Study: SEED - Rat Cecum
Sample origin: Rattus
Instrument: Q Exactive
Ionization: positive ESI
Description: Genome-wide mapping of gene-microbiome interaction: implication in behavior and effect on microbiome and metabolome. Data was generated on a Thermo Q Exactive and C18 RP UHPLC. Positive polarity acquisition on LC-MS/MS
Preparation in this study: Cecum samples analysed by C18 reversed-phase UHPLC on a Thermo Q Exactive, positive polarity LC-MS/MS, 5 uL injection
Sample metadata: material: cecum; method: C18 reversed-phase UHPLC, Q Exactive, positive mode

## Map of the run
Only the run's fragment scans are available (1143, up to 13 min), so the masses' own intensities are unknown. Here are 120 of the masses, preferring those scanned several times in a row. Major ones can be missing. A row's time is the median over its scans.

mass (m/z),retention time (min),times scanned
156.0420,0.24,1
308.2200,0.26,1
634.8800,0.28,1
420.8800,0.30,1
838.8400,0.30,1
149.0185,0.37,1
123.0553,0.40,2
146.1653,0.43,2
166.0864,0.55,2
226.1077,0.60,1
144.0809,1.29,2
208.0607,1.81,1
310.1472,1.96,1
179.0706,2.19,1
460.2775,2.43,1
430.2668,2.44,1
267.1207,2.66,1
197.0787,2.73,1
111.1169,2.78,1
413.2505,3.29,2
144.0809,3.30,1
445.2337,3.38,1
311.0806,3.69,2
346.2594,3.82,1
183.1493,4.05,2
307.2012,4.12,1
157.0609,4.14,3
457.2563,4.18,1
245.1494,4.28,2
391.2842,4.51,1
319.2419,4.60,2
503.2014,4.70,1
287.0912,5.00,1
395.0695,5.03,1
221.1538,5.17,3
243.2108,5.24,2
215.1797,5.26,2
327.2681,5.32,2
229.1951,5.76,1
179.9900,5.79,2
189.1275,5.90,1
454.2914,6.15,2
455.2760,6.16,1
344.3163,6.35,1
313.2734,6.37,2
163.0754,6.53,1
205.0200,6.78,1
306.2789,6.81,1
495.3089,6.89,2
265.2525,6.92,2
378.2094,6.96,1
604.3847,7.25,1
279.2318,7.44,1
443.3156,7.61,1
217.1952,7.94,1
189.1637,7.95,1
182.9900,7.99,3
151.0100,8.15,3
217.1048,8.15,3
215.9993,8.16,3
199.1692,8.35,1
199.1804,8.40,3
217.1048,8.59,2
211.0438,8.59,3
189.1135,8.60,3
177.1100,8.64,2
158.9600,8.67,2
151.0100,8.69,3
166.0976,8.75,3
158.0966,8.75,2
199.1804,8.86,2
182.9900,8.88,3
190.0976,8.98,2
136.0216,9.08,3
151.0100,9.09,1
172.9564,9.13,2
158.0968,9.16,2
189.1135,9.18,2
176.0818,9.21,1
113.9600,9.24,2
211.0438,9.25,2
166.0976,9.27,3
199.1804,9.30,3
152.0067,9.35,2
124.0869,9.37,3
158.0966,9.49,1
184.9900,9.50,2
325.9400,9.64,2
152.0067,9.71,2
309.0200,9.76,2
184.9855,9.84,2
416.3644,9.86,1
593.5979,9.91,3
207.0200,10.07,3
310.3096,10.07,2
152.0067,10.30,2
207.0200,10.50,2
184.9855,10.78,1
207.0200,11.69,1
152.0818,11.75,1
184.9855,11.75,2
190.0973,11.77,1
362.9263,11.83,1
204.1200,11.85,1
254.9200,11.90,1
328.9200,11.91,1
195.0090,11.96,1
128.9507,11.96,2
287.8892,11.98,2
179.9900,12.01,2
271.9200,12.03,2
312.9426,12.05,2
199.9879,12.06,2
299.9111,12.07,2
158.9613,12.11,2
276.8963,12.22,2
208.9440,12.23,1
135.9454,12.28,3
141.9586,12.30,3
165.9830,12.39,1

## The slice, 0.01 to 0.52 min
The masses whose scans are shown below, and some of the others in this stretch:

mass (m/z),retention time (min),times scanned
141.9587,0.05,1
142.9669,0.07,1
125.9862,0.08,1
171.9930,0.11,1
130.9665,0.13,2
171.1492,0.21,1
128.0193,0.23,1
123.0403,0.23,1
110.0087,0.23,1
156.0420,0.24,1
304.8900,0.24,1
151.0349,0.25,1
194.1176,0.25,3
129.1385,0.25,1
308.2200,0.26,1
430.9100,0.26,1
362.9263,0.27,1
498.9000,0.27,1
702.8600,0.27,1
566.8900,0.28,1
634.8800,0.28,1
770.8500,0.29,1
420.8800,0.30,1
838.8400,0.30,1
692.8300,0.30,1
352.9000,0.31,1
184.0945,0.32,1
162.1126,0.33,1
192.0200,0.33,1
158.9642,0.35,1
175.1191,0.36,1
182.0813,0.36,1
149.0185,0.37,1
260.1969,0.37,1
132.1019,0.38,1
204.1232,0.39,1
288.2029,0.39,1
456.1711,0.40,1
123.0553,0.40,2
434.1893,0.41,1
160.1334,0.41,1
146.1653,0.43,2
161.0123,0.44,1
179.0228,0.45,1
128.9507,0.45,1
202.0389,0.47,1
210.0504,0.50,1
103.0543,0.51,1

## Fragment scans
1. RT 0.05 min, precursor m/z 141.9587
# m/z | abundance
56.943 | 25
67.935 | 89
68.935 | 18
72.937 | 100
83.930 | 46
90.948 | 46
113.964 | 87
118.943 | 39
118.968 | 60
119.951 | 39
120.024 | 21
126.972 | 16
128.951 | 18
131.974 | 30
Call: Likely inorganic or metal-containing ion. (p = 0.80)

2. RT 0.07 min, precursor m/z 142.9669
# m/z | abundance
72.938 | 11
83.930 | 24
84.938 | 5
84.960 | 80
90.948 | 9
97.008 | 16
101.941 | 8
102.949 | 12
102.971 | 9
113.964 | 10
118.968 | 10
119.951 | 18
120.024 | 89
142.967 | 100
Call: Likely inorganic or metal-containing ion. (p = 0.80)

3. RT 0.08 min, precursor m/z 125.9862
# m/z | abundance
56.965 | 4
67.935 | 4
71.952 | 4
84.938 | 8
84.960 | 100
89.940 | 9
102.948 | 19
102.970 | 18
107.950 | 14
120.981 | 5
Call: Likely inorganic or metal-containing ion. (p = 0.80)

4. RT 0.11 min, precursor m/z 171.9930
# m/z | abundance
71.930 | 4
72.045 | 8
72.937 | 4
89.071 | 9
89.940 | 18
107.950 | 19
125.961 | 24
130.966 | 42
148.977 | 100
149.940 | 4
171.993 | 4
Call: Likely inorganic or metal-containing ion. (p = 0.80)

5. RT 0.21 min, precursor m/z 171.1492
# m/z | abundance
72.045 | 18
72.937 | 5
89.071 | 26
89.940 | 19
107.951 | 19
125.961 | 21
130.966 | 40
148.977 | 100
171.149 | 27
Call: Ion formula probably C9H19N2O+. Much of the strong signal is not assigned to this ion.

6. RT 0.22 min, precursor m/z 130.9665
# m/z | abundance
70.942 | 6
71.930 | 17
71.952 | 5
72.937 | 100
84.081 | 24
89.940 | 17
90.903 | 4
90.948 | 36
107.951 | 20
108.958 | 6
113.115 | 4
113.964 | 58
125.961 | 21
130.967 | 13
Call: Likely inorganic or metal-containing ion. (p = 0.80)

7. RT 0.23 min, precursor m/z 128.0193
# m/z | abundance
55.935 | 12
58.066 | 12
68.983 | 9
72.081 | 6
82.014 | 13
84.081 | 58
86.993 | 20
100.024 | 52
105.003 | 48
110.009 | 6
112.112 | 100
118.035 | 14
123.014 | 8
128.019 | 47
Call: Neutral losses: CO to 100.024, CH2O2 to 82.014. No formula scored well. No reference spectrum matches.

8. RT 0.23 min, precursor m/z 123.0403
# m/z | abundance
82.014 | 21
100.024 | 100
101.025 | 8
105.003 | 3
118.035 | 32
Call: Probably not a sample metabolite as such: magnesium adduct ion, MgC4H7N2O+. (p = 0.89)

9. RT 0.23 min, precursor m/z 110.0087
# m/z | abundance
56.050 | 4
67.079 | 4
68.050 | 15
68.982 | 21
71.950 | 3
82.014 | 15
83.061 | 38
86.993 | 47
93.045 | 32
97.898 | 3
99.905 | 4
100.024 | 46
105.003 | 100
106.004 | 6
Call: Probably not a sample metabolite as such: magnesium adduct ion, MgC3H4NO2+. (p = 0.80)

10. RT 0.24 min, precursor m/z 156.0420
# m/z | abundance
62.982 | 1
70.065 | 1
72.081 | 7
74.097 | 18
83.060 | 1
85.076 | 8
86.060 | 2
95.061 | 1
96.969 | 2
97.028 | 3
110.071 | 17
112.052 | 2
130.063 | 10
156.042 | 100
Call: Likely inorganic or metal-containing ion. This scan alone may not settle the call. (p = 0.77)

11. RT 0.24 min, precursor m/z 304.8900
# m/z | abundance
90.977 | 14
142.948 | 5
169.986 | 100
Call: Likely inorganic or metal-containing ion. (p = 0.80)

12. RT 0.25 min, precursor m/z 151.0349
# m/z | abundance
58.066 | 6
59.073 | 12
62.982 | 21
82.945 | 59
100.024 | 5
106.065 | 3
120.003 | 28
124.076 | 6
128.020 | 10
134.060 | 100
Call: Probably not a sample metabolite as such: magnesium adduct ion, MgC5H7N2O2+. This scan alone may not settle the call. (p = 0.75)

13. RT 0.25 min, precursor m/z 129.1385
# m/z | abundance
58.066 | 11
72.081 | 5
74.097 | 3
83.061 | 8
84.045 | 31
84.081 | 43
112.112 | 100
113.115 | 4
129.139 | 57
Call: Likely formula C7H16N2 ([M+H]+, ion C7H17N2+). (p = 0.90).
Candidates for C7H16N2 [M+H]+, with the chance of each: 3-pyrrolidin-1-ylpropan-1-amine, NCCCN1CCCC1 (28%); 3-(butylideneamino)propan-1-amine, CCCC=NCCCN (4%); not listed (68%)
Annotated peaks: 58.066 C3H8N+ loss of C4H9N; 72.081 C4H10N+ loss of C3H7N; 84.081 C5H10N+ loss of C2H7N; 112.112 C7H14N+ loss of NH3; 129.139 C7H17N2+ precursor

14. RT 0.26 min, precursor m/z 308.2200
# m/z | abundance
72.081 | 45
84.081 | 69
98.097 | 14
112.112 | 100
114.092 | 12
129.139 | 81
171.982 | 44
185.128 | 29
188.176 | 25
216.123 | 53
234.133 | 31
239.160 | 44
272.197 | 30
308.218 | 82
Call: Low-mass fragments fit 129.139 C7H17N2+, 114.092 C6H12NO+, 112.112 C7H14N+, 98.097 C6H12N+, 84.081 C5H10N+, 72.081 C4H10N+. No formula scored well. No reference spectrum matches.

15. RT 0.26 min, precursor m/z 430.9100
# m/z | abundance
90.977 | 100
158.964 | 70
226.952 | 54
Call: Likely salt cluster ion. (p = 0.80)

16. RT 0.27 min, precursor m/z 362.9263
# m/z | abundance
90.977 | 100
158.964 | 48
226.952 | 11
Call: Likely salt cluster ion. (p = 0.94)

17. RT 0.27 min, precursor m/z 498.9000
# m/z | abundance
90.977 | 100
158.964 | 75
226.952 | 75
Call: Likely salt cluster ion. (p = 0.96)

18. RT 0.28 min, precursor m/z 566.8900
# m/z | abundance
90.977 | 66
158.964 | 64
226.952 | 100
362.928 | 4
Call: Likely salt cluster ion. (p = 0.80)

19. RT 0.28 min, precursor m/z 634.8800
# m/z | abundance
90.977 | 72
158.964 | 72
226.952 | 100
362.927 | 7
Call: Likely salt cluster ion. (p = 0.80)

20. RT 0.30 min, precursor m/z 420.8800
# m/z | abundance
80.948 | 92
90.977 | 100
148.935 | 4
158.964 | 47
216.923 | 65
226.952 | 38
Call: Likely inorganic or metal-containing ion. (p = 0.80)

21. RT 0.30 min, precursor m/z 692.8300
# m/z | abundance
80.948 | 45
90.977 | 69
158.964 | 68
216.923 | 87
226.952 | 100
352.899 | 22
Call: Likely inorganic or metal-containing ion. (p = 0.80)

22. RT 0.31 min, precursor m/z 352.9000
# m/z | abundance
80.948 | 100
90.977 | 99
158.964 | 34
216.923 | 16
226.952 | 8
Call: Likely inorganic or metal-containing ion. (p = 0.80)

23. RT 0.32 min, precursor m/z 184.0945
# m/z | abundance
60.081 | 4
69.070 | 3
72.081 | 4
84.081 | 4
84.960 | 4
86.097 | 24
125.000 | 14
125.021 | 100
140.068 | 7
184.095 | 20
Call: Tentatively Carnitine, C[N+](C)(C)CC(O)CC(=O)O (C7H15NO3, [M+Na]+). (p = 0.63).
Candidates for C7H16NO3 [M+Na]+, with the chance of each: Carnitine, C[N+](C)(C)CC(O)CC(=O)O (63%); not listed (37%)
Annotated peaks: 72.081 C4H10N+; 86.097 C5H12N+ loss of C2H3NaO3; 125.021 C4H6NaO3+ loss of C3H9N; 140.068 C5H11NNaO2+ loss of C2H4O; 184.095 C7H15NNaO3+ precursor

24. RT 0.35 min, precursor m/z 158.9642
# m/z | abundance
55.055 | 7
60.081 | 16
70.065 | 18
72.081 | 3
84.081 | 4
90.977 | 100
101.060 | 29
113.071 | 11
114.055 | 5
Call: No formula scored well. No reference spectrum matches.

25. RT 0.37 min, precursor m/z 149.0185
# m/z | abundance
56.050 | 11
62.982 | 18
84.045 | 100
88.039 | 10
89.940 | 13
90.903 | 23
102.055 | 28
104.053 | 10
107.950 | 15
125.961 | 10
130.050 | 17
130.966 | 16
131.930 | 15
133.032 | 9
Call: Likely inorganic or metal-containing ion. This scan alone may not settle the call. (p = 0.78)

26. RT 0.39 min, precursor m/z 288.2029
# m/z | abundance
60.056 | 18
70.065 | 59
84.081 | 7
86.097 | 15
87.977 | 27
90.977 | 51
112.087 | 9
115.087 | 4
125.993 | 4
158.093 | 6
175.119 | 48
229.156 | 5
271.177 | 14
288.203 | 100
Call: Likely formula C12H25N5O3 ([M+H]+, ion C12H26N5O3+). (p = 0.99). Class: Carboxylic acids and derivatives.
Candidates for C12H25N5O3 [M+H]+, with the chance of each: Arginylleucine, CC(C)CC(NC(=O)C(N)CCCNC(=N)N)C(=O)O (23%); CCC(C)C(NC(=O)C(N)CCCN=C(N)N)C(=O)O (3%); not listed (74%)
Annotated peaks: 70.065 C4H8N+; 84.081 C5H10N+; 86.097 C5H12N+; 112.087 C5H10N3+; 115.087 C5H11N2O+; 125.993 C3N3O3+; 158.093 C6H12N3O2+; 175.119 C6H15N4O2+; 229.156 C11H21N2O3+ loss of CH5N3; 271.177 C12H23N4O3+ loss of NH3; 288.203 C12H26N5O3+ precursor

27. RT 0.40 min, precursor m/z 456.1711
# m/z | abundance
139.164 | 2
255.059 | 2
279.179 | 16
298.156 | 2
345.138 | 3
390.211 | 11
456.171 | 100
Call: Likely formula C17H31N5O4S2 ([M+Na]+, ion C17H31N5NaO4S2+). Another ion of the same compound would help confirm this. (p = 0.81).
Annotated peaks: 255.059 C9H16N2NaOS2+; 279.179 C12H24N4NaO2+; 298.156 C12H25N3NaO2S+; 345.138 C12H26N4NaO2S2+; 390.211 C17H29N5NaO4+ loss of H2S2; 456.171 C17H31N5NaO4S2+ precursor

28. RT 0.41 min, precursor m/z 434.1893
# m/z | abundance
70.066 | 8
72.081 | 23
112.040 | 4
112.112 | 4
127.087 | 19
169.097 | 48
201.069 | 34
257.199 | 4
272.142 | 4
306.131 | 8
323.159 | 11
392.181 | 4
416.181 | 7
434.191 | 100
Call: Appears at about the same time as scan 27, and the two masses fit one molecule, C17H31N5O4S2, as [M+Na]+ there and [M+H]+ here. The ion is then C17H32N5O4S2+.
Annotated peaks: 70.066 C4H8N+; 72.081 C4H10N+; 112.040 C5H6NO2+; 112.112 C7H14N+; 127.087 C6H11N2O+; 169.097 C8H13N2O2+; 272.142 C12H22N3O2S+; 306.131 C12H24N3O2S2+; 434.191 C17H32N5O4S2+ precursor

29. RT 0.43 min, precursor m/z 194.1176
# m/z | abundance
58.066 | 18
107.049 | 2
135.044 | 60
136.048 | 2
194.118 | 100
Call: Tentatively (4-carboxyphenyl)methyl-trimethylazanium, C[N+](C)(C)Cc1ccc(C(=O)O)cc1 (C11H16NO2, [M]+). (p = 0.58).
Candidates for C11H16NO2 [M]+, with the chance of each: (4-carboxyphenyl)methyl-trimethylazanium, C[N+](C)(C)Cc1ccc(C(=O)O)cc1 (58%); (3-carboxyphenyl)methyl-trimethylazanium, C[N+](C)(C)Cc1cccc(C(=O)O)c1 (6%); not listed (36%)
Annotated peaks: 58.066 C3H8N+; 135.044 C8H7O2+ loss of C3H9N; 194.118 C11H16NO2+ precursor

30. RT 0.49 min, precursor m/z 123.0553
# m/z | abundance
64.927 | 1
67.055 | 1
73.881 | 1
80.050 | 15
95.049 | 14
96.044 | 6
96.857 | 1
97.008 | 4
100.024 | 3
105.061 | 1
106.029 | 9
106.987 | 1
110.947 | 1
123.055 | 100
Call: Likely Nicotinamide, NC(=O)c1cccnc1 (C6H6N2O, [M+H]+). (p = 0.90).
Candidates for C6H6N2O [M+H]+, with the chance of each: Nicotinamide, NC(=O)c1cccnc1 (90%); not listed (10%)
Annotated peaks: 67.055 C5H7+ loss of CN2O; 80.050 C5H6N+ loss of HNCO; 96.044 C5H6NO+ loss of HCN; 106.029 C6H4NO+ loss of NH3; 123.055 C6H7N2O+ precursor

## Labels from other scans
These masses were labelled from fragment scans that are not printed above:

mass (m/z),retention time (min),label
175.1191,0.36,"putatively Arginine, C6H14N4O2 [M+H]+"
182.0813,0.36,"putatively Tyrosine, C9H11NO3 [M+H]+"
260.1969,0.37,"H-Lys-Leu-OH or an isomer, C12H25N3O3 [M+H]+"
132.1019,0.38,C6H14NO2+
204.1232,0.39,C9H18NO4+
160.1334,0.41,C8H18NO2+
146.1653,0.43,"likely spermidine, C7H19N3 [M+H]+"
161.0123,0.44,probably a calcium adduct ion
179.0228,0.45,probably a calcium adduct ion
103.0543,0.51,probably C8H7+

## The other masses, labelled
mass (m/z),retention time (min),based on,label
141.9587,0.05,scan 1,probably an inorganic or metal-containing ion
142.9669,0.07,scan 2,probably an inorganic or metal-containing ion
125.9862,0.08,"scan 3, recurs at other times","probably an inorganic or metal-containing ion (perhaps background, or a peak's tail)"
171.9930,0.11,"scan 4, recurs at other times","probably an inorganic or metal-containing ion (perhaps background, or a peak's tail)"
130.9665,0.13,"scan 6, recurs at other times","probably an inorganic or metal-containing ion (perhaps background, or a peak's tail)"
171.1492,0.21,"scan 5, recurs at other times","tentatively C9H19N2O+ (the spectrum may be mixed) (perhaps background, or a peak's tail)"
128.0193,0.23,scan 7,unknown
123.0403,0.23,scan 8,probably a magnesium adduct ion
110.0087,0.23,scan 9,probably a magnesium adduct ion
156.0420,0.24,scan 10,probably an inorganic or metal-containing ion
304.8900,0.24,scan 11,probably an inorganic or metal-containing ion
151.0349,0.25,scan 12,probably a magnesium adduct ion
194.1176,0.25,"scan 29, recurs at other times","tentatively (4-carboxyphenyl)methyl-trimethylazanium, C11H16NO2 [M]+, usually a lab contaminant (perhaps background, or a peak's tail)"
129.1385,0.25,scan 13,probably C7H16N2 [M+H]+
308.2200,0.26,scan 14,unknown
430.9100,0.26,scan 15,probably a salt cluster ion
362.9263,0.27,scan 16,probably a salt cluster ion
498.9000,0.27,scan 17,probably a salt cluster ion
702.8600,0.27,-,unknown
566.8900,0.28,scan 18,probably a salt cluster ion
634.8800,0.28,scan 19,probably a salt cluster ion
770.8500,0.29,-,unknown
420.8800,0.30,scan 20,probably an inorganic or metal-containing ion
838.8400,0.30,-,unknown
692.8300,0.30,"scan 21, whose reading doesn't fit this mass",unknown
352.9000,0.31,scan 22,probably an inorganic or metal-containing ion
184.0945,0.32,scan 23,"tentatively Carnitine, C7H15NO3 [M+Na]+"
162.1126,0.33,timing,probably [M+H]+ of the molecule that gives 184.0945 (tentatively Carnitine)
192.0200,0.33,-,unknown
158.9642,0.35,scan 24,unknown
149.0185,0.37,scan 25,probably an inorganic or metal-containing ion
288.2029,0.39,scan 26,probably C12H25N5O3 [M+H]+
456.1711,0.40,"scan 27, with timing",probably [M+Na]+ of the molecule that gives 434.1893 (C17H31N5O4S2)
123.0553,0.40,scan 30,"likely Nicotinamide, C6H6N2O [M+H]+"
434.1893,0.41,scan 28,probably C17H31N5O4S2 [M+H]+
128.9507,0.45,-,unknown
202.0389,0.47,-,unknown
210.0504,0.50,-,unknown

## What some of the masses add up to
- At 0.32 min, 2 masses probably come from one molecule, tentatively Carnitine (C7H15NO3): 184.0945 [M+Na]+ and 162.1126 [M+H]+.
- At 0.41 min, 2 masses probably come from one molecule, C17H31N5O4S2: 434.1893 [M+H]+ and 456.1711 [M+Na]+.